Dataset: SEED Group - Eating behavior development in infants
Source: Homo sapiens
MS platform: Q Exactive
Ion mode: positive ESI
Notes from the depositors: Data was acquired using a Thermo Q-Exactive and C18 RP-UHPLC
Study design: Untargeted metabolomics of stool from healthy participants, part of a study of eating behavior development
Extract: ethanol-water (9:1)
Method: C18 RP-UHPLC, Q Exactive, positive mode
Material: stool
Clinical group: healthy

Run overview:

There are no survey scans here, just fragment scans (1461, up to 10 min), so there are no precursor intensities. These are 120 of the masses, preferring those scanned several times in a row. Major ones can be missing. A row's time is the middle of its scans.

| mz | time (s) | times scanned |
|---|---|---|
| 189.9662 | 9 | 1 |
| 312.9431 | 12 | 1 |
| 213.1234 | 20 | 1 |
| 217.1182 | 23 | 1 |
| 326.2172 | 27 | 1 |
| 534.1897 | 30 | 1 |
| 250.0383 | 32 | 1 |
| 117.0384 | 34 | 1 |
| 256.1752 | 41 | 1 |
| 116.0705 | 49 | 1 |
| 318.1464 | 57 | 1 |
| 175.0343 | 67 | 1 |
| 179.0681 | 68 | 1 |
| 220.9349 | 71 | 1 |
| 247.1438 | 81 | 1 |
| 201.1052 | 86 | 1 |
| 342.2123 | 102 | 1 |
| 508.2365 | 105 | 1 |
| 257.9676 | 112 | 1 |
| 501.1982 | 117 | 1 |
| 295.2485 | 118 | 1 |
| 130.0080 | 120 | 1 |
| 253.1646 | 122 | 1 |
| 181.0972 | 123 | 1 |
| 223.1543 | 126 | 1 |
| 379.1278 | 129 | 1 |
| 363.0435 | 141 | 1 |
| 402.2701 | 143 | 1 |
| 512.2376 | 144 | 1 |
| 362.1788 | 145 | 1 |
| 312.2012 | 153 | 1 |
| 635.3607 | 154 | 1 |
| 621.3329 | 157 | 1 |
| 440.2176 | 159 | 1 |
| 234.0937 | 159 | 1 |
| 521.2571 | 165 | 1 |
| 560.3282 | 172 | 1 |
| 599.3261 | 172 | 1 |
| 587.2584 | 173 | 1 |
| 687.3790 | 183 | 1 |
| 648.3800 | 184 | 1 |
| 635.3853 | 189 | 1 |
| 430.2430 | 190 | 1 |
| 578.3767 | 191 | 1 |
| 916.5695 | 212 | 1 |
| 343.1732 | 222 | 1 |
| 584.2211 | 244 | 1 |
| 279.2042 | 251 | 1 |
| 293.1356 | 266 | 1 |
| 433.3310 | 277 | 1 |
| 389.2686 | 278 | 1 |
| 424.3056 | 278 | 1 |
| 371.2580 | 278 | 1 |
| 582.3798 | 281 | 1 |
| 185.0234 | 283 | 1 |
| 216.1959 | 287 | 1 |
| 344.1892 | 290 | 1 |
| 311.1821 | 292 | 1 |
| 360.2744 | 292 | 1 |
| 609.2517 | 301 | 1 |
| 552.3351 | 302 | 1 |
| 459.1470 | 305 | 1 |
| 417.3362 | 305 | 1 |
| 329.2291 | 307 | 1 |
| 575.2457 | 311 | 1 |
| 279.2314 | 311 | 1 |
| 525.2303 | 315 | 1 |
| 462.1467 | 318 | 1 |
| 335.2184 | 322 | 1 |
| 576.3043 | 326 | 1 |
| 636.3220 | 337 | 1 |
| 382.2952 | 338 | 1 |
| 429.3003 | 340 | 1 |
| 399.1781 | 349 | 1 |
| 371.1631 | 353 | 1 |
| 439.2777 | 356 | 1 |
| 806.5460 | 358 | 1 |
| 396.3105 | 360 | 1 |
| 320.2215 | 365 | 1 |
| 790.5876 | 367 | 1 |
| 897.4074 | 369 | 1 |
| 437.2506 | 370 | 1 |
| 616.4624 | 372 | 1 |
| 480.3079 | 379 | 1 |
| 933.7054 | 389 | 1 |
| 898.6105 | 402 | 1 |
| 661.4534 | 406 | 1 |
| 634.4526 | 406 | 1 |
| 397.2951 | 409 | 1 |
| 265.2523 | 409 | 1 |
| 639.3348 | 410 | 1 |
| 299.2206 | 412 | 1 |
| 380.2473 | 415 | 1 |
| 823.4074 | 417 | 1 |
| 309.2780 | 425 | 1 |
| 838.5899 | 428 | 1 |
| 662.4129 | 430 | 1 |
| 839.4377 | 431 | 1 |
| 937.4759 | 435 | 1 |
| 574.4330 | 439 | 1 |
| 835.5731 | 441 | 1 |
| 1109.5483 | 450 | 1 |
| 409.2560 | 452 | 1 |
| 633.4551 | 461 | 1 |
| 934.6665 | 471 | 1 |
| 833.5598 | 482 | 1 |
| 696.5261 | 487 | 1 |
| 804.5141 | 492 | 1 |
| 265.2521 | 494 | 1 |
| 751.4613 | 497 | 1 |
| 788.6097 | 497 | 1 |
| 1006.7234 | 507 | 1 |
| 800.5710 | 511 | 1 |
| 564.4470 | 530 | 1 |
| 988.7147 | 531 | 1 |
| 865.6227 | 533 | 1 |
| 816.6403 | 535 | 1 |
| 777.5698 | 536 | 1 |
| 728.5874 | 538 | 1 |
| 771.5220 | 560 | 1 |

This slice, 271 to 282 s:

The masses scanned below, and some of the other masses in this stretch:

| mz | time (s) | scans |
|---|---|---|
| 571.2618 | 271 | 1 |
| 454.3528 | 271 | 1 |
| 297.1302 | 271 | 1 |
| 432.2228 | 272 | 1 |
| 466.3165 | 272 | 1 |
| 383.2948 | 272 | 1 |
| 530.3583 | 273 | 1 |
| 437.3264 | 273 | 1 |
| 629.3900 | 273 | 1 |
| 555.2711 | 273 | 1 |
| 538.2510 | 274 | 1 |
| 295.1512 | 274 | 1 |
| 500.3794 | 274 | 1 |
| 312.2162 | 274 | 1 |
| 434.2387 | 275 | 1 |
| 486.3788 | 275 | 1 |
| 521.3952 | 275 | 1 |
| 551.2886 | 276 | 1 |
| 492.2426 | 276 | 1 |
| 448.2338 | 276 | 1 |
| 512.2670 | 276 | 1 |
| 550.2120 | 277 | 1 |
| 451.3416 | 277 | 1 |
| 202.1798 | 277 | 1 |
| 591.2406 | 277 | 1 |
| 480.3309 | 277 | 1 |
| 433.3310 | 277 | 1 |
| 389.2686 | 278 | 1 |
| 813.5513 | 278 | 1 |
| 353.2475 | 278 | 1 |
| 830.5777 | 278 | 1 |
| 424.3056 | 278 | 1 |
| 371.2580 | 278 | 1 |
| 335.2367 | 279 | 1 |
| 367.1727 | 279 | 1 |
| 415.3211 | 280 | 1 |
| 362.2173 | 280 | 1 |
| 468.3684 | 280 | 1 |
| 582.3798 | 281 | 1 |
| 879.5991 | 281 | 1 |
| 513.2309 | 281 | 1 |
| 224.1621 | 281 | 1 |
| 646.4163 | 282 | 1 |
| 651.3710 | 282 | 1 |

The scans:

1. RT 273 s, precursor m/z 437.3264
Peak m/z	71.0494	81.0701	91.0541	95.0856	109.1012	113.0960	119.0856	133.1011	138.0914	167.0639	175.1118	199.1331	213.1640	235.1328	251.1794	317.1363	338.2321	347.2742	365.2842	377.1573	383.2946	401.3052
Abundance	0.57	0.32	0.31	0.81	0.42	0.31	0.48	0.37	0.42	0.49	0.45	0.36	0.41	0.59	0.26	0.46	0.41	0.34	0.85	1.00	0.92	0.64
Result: The ion is C26H45O5+. A better scan would help confirm this.
Assigned peaks: 71.0494: C4H7O+; 81.0701: C6H9+; 91.0541: C7H7+; 95.0856: C7H11+; 109.1012: C8H13+; 113.0960: C7H13O+; 119.0856: C9H11+; 175.1118: C12H15O+; 199.1331: C11H19O3+; 213.1640: C16H21+; 235.1328: C14H19O3+; 347.2742: C26H35+; 365.2842: C26H37O+; 383.2946: C26H39O2+; 401.3052: C26H41O3+

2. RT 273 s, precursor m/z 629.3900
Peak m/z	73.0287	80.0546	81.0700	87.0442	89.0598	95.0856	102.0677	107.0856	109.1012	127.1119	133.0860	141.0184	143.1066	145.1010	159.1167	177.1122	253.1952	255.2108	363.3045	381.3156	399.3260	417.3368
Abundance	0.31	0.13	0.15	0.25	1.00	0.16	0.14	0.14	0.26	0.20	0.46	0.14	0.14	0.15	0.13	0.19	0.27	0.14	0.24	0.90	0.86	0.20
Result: Likely formula C33H56O11 ([M+H]+, ion C33H57O11+). Likely class: Steroids and steroid derivatives.
Assigned peaks: 73.0287: C3H5O2+; 81.0700: C6H9+; 87.0442: C4H7O2+; 89.0598: C4H9O2+; 95.0856: C7H11+; 107.0856: C8H11+; 109.1012: C8H13+; 127.1119: C8H15O+; 141.0184: C6H5O4+; 143.1066: C8H15O2+; 145.1010: C11H13+; 159.1167: C12H15+; 177.1122: C8H17O4+; 253.1952: C19H25+; 255.2108: C19H27+; 399.3260: C27H43O2+; 417.3368: C27H45O3+

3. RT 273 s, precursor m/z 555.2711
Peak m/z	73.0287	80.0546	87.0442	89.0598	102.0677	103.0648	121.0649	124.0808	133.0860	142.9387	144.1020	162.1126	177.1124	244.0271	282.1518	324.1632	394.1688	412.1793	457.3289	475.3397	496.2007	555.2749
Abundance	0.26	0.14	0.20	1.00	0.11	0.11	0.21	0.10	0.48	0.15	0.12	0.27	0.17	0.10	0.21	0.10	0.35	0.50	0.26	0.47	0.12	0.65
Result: Low-mass fragments fit 162.1126 C7H16NO3+, 144.1020 C7H14NO2+, 121.0649 C8H9O+, 89.0598 C4H9O2+, 87.0442 C4H7O2+, 73.0287 C3H5O2+. Formula: undetermined. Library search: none.

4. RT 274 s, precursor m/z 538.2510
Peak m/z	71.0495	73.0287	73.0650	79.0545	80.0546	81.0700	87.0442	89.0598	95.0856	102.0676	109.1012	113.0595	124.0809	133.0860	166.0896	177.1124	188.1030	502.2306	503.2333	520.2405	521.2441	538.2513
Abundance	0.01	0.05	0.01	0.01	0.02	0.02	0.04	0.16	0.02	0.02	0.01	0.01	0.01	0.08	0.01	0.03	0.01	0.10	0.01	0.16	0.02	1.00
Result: Mass differences fit H2O to 520.2405, 2 H2O to 502.2306. Low-mass fragments fit 109.1012 C8H13+, 95.0856 C7H11+, 89.0598 C4H9O2+, 87.0442 C4H7O2+, 81.0700 C6H9+, 79.0545 C6H7+, 73.0650 C4H9O+, 73.0287 C3H5O2+, 71.0495 C4H7O+. Formula: undetermined. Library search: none.

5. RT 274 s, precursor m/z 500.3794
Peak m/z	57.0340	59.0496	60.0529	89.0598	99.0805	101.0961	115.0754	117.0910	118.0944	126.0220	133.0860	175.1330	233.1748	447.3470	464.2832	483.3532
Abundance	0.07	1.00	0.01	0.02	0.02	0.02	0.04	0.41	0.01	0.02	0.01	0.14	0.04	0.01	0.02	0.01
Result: [M+NH4]+ of C24H50O9, probably PPG (8), CC(O)COC(C)COC(C)COC(C)COC(C)COC(C)COC(C)COC(C)CO.
Assigned peaks: 57.0340: C3H5O+; 59.0496: C3H7O+; 117.0910: C6H13O2+; 175.1330: C9H19O3+; 233.1748: C12H25O4+
Structure candidates for C24H50O9 [M+NH4]+, most likely first: PPG (8), CC(O)COC(C)COC(C)COC(C)COC(C)COC(C)COC(C)COC(C)CO (72%); CC(O)COC(C)COC(C)COC(C)COCC(C)OCC(C)OCC(C)OCC(C)O (6%); not listed (22%)

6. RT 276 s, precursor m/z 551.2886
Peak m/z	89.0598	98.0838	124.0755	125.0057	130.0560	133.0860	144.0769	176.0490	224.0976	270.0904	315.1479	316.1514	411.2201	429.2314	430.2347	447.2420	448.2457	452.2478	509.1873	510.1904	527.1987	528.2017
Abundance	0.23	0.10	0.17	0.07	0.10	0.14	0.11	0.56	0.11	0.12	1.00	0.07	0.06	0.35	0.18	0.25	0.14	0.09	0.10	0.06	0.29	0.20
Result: Tentative composition C30H44KN2O5+. This ion alone may not settle the call.
Assigned peaks: 124.0755: C7H10NO+; 315.1479: C16H24KN2O2+; 429.2314: C26H34KN2O+; 430.2347: C23H37KNO4+; 447.2420: C26H36KN2O2+; 448.2457: C23H39KNO5+

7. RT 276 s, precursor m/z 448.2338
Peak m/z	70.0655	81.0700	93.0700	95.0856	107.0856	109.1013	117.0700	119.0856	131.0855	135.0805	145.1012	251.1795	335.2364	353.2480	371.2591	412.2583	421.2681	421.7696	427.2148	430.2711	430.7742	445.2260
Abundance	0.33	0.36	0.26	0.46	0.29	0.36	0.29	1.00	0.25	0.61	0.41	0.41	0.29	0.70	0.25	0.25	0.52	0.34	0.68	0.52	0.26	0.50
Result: Tentative composition C24H34NO7+. A better scan would help confirm this.
Assigned peaks: 81.0700: C6H9+; 93.0700: C7H9+; 95.0856: C7H11+; 107.0856: C8H11+; 109.1013: C8H13+; 117.0700: C9H9+; 119.0856: C9H11+; 131.0855: C10H11+; 135.0805: C9H11O+; 145.1012: C11H13+; 251.1795: C19H23+

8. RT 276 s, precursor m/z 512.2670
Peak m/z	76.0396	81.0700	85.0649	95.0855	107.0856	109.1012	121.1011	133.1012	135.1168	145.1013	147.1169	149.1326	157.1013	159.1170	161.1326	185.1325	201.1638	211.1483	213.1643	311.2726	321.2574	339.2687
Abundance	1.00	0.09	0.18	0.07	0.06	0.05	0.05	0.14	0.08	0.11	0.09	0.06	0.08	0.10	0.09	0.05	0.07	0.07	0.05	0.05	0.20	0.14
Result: Likely formula C26H41NO7S ([M+H]+, ion C26H42NO7S+).
Assigned peaks: 76.0396: C2H6NO2+; 81.0700: C6H9+; 85.0649: C5H9O+; 95.0855: C7H11+; 107.0856: C8H11+; 109.1012: C8H13+; 135.1168: C10H15+; 145.1013: C11H13+; 147.1169: C11H15+; 149.1326: C11H17+; 157.1013: C12H13+; 159.1170: C12H15+; 161.1326: C12H17+; 185.1325: C14H17+; 201.1638: C15H21+; 211.1483: C16H19+; 213.1643: C16H21+; 311.2726: C23H35+; 321.2574: C24H33+; 339.2687: C24H35O+
Structure candidates, most likely first: CC(CCC(=O)NCC(=O)O)C1CCC2C3CC=C4CC(OS(=O)(=O)O)CCC4(C)C3CCC12C as [M+H]+ (27%); CC(CCC(=O)NCC(=O)O)C1CCC2C3C(O)CC4CC(OS(=O)(=O)O)CCC4(C)C3CCC12C as [M+H-H2O]+ (5%); not listed (68%)

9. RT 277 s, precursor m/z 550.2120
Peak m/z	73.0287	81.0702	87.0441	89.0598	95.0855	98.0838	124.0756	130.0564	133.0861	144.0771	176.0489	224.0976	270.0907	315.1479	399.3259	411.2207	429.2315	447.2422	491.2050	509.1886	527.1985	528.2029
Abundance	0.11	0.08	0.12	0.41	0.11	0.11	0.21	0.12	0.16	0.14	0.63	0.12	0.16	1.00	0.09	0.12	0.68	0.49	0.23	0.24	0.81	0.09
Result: Low-mass fragments fit 95.0855 C7H11+, 89.0598 C4H9O2+, 87.0441 C4H7O2+, 81.0702 C6H9+, 73.0287 C3H5O2+. Formula: undetermined. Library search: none.

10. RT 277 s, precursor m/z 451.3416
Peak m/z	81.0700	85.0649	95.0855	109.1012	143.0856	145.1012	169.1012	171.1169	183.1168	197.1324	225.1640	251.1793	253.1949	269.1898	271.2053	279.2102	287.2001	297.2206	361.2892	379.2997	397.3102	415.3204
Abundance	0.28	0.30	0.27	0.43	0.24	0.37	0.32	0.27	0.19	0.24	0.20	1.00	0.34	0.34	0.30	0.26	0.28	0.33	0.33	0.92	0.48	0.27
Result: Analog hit: a known compound | CC(CO)C(O)CCC(C)C1CCC2C3C(O)CC4CC(O)CCC4(C)C3CC(O)C12C | [M+H]+ | delta -2.0157 | -H2. Likely C27H46O5, observed as [M+H]+. Treat the relationship as a lead only.
Assigned peaks: 109.1012: C8H13+; 143.0856: C11H11+; 145.1012: C11H13+; 169.1012: C13H13+; 171.1169: C13H15+; 183.1168: C14H15+; 197.1324: C15H17+; 225.1640: C17H21+; 361.2892: C27H37+; 379.2997: C27H39O+; 397.3102: C27H41O2+; 415.3204: C27H43O3+

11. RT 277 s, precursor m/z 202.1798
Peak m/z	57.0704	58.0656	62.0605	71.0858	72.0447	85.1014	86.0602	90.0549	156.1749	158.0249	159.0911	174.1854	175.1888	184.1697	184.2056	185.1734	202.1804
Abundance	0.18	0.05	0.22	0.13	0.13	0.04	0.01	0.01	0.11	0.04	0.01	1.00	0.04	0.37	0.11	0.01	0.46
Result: Likely formula C11H23NO2 ([M+H]+, ion C11H24NO2+).
Assigned peaks: 57.0704: C4H9+; 58.0656: C3H8N+; 62.0605: C2H8NO+; 71.0858: C5H11+; 72.0447: C3H6NO+; 156.1749: C10H22N+; 174.1854: C10H24NO+; 184.1697: C11H22NO+; 202.1804: C11H24NO2+ precursor
Structure candidates for C11H23NO2 [M+H]+, most likely first: CCCCCCCCN(C=O)CCO (in silico) (19%); not listed (81%)

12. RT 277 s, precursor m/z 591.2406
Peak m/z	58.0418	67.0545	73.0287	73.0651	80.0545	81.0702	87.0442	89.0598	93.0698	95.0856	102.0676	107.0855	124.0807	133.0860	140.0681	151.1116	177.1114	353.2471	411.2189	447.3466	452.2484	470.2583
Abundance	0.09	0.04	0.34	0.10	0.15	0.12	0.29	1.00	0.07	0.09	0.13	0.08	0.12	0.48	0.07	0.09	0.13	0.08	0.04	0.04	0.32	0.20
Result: Tentative composition C28H40NaO12+.
Assigned peaks: 73.0287: C3H5O2+; 73.0651: C4H9O+; 81.0702: C6H9+; 87.0442: C4H7O2+; 89.0598: C4H9O2+; 93.0698: C7H9+; 95.0856: C7H11+; 107.0855: C8H11+; 151.1116: C10H15O+; 177.1114: C8H17O4+; 353.2471: C24H33O2+

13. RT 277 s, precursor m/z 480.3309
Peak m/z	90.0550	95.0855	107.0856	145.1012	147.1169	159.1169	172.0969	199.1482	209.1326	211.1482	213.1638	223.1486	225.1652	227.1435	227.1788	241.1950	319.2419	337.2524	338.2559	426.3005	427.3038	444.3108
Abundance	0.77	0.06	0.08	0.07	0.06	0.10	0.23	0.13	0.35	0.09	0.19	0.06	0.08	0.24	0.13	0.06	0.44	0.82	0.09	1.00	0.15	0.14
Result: [M+H]+ of Ala-CA (C27H45NO6); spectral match. CC(NC(=O)CCC(C)C1CCC2C3C(O)CC4CC(O)CCC4(C)C3CC(O)C12C)C(=O)O.
Assigned peaks: 90.0550: C3H8NO2+; 95.0855: C7H11+; 107.0856: C8H11+; 145.1012: C11H13+; 147.1169: C11H15+; 159.1169: C12H15+; 172.0969: C8H14NO3+ (piece *C(C)CCC(=O)NC(C)C(=O)O); 199.1482: C15H19+; 209.1326: C16H17+; 211.1482: C16H19+; 213.1638: C16H21+; 223.1486: C17H19+; 227.1435: C16H19O+; 227.1788: C17H23+; 241.1950: C18H25+; 319.2419: C24H31+; 337.2524: C24H33O+; 426.3005: C27H40NO3+; 444.3108: C27H42NO4+

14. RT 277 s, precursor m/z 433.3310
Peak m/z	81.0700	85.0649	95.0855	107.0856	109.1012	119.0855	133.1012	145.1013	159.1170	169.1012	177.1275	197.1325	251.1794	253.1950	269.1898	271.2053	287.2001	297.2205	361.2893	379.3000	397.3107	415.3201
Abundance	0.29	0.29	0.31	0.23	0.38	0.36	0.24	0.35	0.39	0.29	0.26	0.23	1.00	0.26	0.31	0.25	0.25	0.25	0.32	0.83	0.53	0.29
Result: Comes out with scan 10, and together they fit one molecule, C27H46O5, as [M+H]+ there and [M+H-H2O]+ here. The ion is then C27H45O4+.
Assigned peaks: 81.0700: C6H9+; 85.0649: C5H9O+; 95.0855: C7H11+; 107.0856: C8H11+; 109.1012: C8H13+; 119.0855: C9H11+; 145.1013: C11H13+; 159.1170: C12H15+; 169.1012: C13H13+; 177.1275: C12H17O+; 197.1325: C15H17+; 271.2053: C19H27O+; 287.2001: C19H27O2+; 361.2893: C27H37+; 379.3000: C27H39O+; 397.3107: C27H41O2+; 415.3201: C27H43O3+

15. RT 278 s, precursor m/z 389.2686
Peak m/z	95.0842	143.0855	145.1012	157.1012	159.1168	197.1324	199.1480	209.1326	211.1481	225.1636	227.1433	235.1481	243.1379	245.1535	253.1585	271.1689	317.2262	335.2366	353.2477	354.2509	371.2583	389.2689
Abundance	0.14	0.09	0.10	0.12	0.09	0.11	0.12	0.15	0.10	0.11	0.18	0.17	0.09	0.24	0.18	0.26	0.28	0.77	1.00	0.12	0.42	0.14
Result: The ion is C24H37O4+. Likely class: Steroids and steroid derivatives.
Assigned peaks: 143.0855: C11H11+; 145.1012: C11H13+; 157.1012: C12H13+; 159.1168: C12H15+; 197.1324: C15H17+; 199.1480: C15H19+; 209.1326: C16H17+; 211.1481: C16H19+; 225.1636: C17H21+; 227.1433: C16H19O+; 243.1379: C16H19O2+; 245.1535: C16H21O2+; 271.1689: C18H23O2+; 317.2262: C24H29+; 335.2366: C24H31O+; 353.2477: C24H33O2+; 371.2583: C24H35O3+; 389.2689: C24H37O4+ precursor

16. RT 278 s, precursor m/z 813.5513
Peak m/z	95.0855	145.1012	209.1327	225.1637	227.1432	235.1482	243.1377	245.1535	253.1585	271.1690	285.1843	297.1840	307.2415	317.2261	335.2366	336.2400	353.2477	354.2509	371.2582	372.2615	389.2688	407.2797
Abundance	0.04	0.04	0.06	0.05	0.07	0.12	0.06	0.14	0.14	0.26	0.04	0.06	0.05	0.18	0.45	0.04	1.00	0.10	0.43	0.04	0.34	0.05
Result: The ion is C48H77O10+.
Assigned peaks: 95.0855: C7H11+; 209.1327: C16H17+; 225.1637: C17H21+; 227.1432: C16H19O+; 235.1482: C18H19+; 243.1377: C16H19O2+; 245.1535: C16H21O2+; 253.1585: C18H21O+; 271.1690: C18H23O2+; 285.1843: C19H25O2+; 297.1840: C20H25O2+; 307.2415: C23H31+; 317.2261: C24H29+; 335.2366: C24H31O+; 353.2477: C24H33O2+; 371.2582: C24H35O3+; 389.2688: C24H37O4+; 407.2797: C24H39O5+

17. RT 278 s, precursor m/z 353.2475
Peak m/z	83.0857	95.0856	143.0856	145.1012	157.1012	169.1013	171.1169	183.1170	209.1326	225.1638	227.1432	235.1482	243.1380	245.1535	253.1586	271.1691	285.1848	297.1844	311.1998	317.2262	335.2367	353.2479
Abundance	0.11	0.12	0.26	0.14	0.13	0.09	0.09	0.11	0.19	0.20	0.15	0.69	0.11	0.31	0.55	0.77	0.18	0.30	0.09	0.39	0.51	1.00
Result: The ion is C24H33O2+.
Assigned peaks: 83.0857: C6H11+; 95.0856: C7H11+; 143.0856: C11H11+; 145.1012: C11H13+; 157.1012: C12H13+; 169.1013: C13H13+; 171.1169: C13H15+; 183.1170: C14H15+; 209.1326: C16H17+; 225.1638: C17H21+; 227.1432: C16H19O+; 235.1482: C18H19+; 243.1380: C16H19O2+; 245.1535: C16H21O2+; 253.1586: C18H21O+; 271.1691: C18H23O2+; 285.1848: C19H25O2+; 297.1844: C20H25O2+; 311.1998: C21H27O2+; 317.2262: C24H29+; 335.2367: C24H31O+; 353.2479: C24H33O2+ precursor

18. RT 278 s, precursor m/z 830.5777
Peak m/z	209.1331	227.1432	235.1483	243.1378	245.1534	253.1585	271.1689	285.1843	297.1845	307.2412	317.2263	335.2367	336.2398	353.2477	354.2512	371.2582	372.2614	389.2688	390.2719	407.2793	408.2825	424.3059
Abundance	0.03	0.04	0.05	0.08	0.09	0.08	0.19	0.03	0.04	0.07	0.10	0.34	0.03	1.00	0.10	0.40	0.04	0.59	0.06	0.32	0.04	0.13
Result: [2M+NH4]+ of C24H38O5; a weak lead is CC(CCC(=O)O)C1CCC2C3C(=O)C(O)C4CC(O)CCC4(C)C3CCC12C or something close to it. Likely class: Steroids and steroid derivatives. This ion alone may not settle the call.
Assigned peaks: 235.1483: C18H19+; 243.1378: C16H19O2+; 245.1534: C16H21O2+; 253.1585: C18H21O+; 271.1689: C18H23O2+; 307.2412: C23H31+; 317.2263: C24H29+; 335.2367: C24H31O+; 353.2477: C24H33O2+; 371.2582: C24H35O3+; 389.2688: C24H37O4+; 407.2793: C24H39O5+; 424.3059: C24H42NO5+

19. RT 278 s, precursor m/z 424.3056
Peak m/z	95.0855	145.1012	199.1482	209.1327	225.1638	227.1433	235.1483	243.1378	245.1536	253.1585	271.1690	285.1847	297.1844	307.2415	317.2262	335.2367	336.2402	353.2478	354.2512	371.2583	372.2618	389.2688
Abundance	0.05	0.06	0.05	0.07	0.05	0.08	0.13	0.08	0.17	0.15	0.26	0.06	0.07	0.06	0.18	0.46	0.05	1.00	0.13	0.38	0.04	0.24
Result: Comes out with scan 18, and together they fit one molecule, C24H38O5, as [2M+NH4]+ there and [M+NH4]+ here. Without that clue: [M+NH4]+ of C24H38O5; best candidate, uncertain: 7-Ketodeoxycholic acid, CC(CCC(=O)O)C1CCC2C3C(=O)CC4CC(O)CCC4(C)C3CC(O)C12C.
Assigned peaks: 95.0855: C7H11+; 145.1012: C11H13+; 199.1482: C15H19+; 209.1327: C16H17+; 225.1638: C17H21+; 227.1433: C16H19O+; 307.2415: C23H31+; 335.2367: C24H31O+; 353.2478: C24H33O2+; 371.2583: C24H35O3+; 389.2688: C24H37O4+
Structure candidates for C24H38O5 [M+NH4]+, most likely first: 7-Ketodeoxycholic acid, CC(CCC(=O)O)C1CCC2C3C(=O)CC4CC(O)CCC4(C)C3CC(O)C12C (67%); not listed (33%)

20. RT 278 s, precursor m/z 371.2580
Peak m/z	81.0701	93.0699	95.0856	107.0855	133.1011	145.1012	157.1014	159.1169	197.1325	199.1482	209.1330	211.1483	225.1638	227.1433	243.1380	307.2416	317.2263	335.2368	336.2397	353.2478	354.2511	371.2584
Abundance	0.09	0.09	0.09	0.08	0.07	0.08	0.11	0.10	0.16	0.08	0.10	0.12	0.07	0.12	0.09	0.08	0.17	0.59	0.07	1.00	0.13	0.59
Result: Comes out with scan 18, and the two masses fit one molecule, C24H38O5, as [2M+NH4]+ there and [M+H-2H2O]+ here. The ion is then C24H35O3+.
Assigned peaks: 81.0701: C6H9+; 93.0699: C7H9+; 95.0856: C7H11+; 107.0855: C8H11+; 145.1012: C11H13+; 157.1014: C12H13+; 159.1169: C12H15+; 197.1325: C15H17+; 199.1482: C15H19+; 209.1330: C16H17+; 211.1483: C16H19+; 225.1638: C17H21+; 227.1433: C16H19O+; 243.1380: C16H19O2+; 307.2416: C23H31+; 317.2263: C24H29+; 335.2368: C24H31O+; 353.2478: C24H33O2+; 371.2584: C24H35O3+ precursor

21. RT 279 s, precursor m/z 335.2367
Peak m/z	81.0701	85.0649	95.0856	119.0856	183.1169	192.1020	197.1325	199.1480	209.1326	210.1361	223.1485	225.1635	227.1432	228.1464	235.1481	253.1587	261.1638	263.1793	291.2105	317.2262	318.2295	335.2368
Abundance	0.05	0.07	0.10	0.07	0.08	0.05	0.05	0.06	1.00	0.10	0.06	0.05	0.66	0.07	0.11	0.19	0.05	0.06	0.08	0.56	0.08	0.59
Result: Tentative composition C24H31O+. May be an in-source fragment.
Assigned peaks: 81.0701: C6H9+; 85.0649: C5H9O+; 95.0856: C7H11+; 119.0856: C9H11+; 183.1169: C14H15+; 197.1325: C15H17+; 199.1480: C15H19+; 209.1326: C16H17+; 223.1485: C17H19+; 225.1635: C17H21+; 227.1432: C16H19O+; 235.1481: C18H19+; 253.1587: C18H21O+; 261.1638: C20H21+; 263.1793: C20H23+; 291.2105: C22H27+; 317.2262: C24H29+; 335.2368: C24H31O+ precursor

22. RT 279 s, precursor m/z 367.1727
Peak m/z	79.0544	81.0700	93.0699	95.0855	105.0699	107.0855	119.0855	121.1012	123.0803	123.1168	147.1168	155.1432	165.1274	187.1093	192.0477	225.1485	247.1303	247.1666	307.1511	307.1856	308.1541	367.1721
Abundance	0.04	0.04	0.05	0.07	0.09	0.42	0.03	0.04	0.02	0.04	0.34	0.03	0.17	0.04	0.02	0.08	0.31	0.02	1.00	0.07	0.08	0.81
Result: Likely formula C17H28O7 ([M+Na]+, ion C17H28NaO7+).
Assigned peaks: 81.0700: C6H9+; 93.0699: C7H9+; 95.0855: C7H11+; 105.0699: C8H9+; 107.0855: C8H11+; 147.1168: C11H15+; 165.1274: C11H17O+; 187.1093: C11H16NaO+; 225.1485: C13H21O3+; 247.1303: C13H20NaO3+; 307.1511: C15H24NaO5+; 367.1721: C17H28NaO7+ precursor

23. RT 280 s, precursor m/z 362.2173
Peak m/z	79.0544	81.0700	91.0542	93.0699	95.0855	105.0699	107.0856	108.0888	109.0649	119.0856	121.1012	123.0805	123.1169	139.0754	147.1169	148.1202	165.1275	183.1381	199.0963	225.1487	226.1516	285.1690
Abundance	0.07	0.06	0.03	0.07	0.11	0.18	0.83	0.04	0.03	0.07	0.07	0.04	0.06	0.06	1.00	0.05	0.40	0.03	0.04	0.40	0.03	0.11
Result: Comes out with scan 22, and the two masses fit one molecule, C17H28O7, as [M+Na]+ there and [M+NH4]+ here. The ion is then C17H32NO7+.
Assigned peaks: 79.0544: C6H7+; 81.0700: C6H9+; 93.0699: C7H9+; 95.0855: C7H11+; 105.0699: C8H9+; 107.0856: C8H11+; 119.0856: C9H11+; 123.1169: C9H15+; 139.0754: C8H11O2+; 147.1169: C11H15+; 165.1275: C11H17O+; 199.0963: C10H15O4+; 225.1487: C13H21O3+; 285.1690: C15H25O5+

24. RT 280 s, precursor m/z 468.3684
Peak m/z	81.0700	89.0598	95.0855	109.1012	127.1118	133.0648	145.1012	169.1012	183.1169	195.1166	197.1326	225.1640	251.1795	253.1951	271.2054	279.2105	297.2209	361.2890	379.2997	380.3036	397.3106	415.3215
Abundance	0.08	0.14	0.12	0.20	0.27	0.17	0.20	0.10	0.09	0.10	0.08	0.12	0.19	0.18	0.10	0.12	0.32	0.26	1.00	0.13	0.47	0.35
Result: Appears at about the same time as scan 10, and the two masses fit one molecule, C27H46O5, as [M+H]+ there and [M+NH4]+ here. That would make the ion C27H50NO5+.
Assigned peaks: 81.0700: C6H9+; 95.0855: C7H11+; 109.1012: C8H13+; 127.1118: C8H15O+; 133.0648: C9H9O+; 145.1012: C11H13+; 169.1012: C13H13+; 183.1169: C14H15+; 195.1166: C15H15+; 197.1326: C15H17+; 225.1640: C17H21+; 251.1795: C19H23+; 253.1951: C19H25+; 379.2997: C27H39O+; 397.3106: C27H41O2+; 415.3215: C27H43O3+

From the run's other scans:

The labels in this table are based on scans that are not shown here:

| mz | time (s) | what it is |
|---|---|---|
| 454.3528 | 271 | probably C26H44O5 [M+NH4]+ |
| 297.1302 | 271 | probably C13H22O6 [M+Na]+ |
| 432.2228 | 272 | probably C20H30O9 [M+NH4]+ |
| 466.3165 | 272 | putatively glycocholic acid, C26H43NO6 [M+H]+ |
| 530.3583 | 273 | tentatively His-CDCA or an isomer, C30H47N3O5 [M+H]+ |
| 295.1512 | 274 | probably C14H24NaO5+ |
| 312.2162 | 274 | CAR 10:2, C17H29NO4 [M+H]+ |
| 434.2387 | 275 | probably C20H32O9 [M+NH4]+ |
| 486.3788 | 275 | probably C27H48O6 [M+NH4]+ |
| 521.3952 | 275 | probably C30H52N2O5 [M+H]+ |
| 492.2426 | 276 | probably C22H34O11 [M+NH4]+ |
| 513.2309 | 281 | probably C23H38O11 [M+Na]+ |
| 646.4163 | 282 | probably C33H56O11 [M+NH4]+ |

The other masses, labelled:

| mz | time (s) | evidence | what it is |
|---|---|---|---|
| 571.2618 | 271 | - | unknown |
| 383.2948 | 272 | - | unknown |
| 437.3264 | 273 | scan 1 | probably C26H45O5+ |
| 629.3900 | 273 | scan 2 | probably C33H56O11 [M+H]+ |
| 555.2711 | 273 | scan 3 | unknown |
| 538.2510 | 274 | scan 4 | unknown |
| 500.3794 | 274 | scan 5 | likely PPG (8), C24H50O9 [M+NH4]+, usually a lab contaminant |
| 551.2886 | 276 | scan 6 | tentatively C30H44KN2O5+ |
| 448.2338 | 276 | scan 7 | tentatively C24H34NO7+ |
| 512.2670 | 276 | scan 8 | probably C26H41NO7S [M+H]+ |
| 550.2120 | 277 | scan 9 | unknown |
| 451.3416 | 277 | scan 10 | probably C27H46O5 [M+H]+ |
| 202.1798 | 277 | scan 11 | probably C11H23NO2 [M+H]+ |
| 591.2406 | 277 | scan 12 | tentatively C28H40NaO12+ |
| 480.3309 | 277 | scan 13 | putatively Ala-CA, C27H45NO6 [M+H]+ |
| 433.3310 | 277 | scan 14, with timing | probably [M+H-H2O]+ of the molecule that gives 451.3416 (C27H46O5) |
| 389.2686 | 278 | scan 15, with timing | probably [M+H-H2O]+ of the molecule that gives 424.3056 (tentatively 7-Ketodeoxycholic acid) |
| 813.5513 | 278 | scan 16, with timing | probably [2M+H]+ of the molecule that gives 424.3056 (tentatively 7-Ketodeoxycholic acid) |
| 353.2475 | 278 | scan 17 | C24H33O2+ |
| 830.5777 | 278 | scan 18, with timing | tentatively CC(CCC(=O)O)C1CCC2C3C(=O)C(O)C4CC(O)CCC4(C)C3CCC12C or an isomer, C24H38O5 [2M+NH4]+, though it may just be [2M+NH4]+ of the molecule that gives 424.3056 (tentatively 7-Ketodeoxycholic acid) |
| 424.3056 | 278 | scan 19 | tentatively 7-Ketodeoxycholic acid, C24H38O5 [M+NH4]+ |
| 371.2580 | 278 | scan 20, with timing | probably [M+H-2H2O]+ of the molecule that gives 424.3056 (tentatively 7-Ketodeoxycholic acid) |
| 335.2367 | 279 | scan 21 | tentatively C24H31O+ |
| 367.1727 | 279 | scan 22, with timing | probably [M+Na]+ of the molecule that gives 362.2173 (C17H28O7) |
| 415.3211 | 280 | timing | probably [M+H-2H2O]+ of the molecule that gives 451.3416 (C27H46O5) |
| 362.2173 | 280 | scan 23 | probably C17H28O7 [M+NH4]+ |
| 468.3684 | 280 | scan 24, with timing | probably [M+NH4]+ of the molecule that gives 451.3416 (C27H46O5) |
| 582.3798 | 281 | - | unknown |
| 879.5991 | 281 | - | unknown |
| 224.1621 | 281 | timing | probably [M+Na]+ of the molecule that gives 202.1798 (C11H23NO2) |
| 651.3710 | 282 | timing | probably [M+Na]+ of the molecule that gives 646.4163 (C33H56O11) |

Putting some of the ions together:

- At 277 s, 4 masses probably come from one molecule, C27H46O5: 451.3416 [M+H]+, 468.3684 [M+NH4]+, 433.3310 [M+H-H2O]+ and 415.3211 [M+H-2H2O]+.
- At 277 s, 2 masses probably come from one molecule, C11H23NO2: 202.1798 [M+H]+ and 224.1621 [M+Na]+.
- At 278 s, 4 masses probably come from one molecule, tentatively 7-Ketodeoxycholic acid (C24H38O5): 424.3056 [M+NH4]+, 389.2686 [M+H-H2O]+, 371.2580 [M+H-2H2O]+ and 813.5513 [2M+H]+.
- At 280 s, 2 masses probably come from one molecule, C17H28O7: 362.2173 [M+NH4]+ and 367.1727 [M+Na]+.
- At 282 s, 2 masses probably come from one molecule, C33H56O11: 646.4163 [M+NH4]+ and 651.3710 [M+Na]+.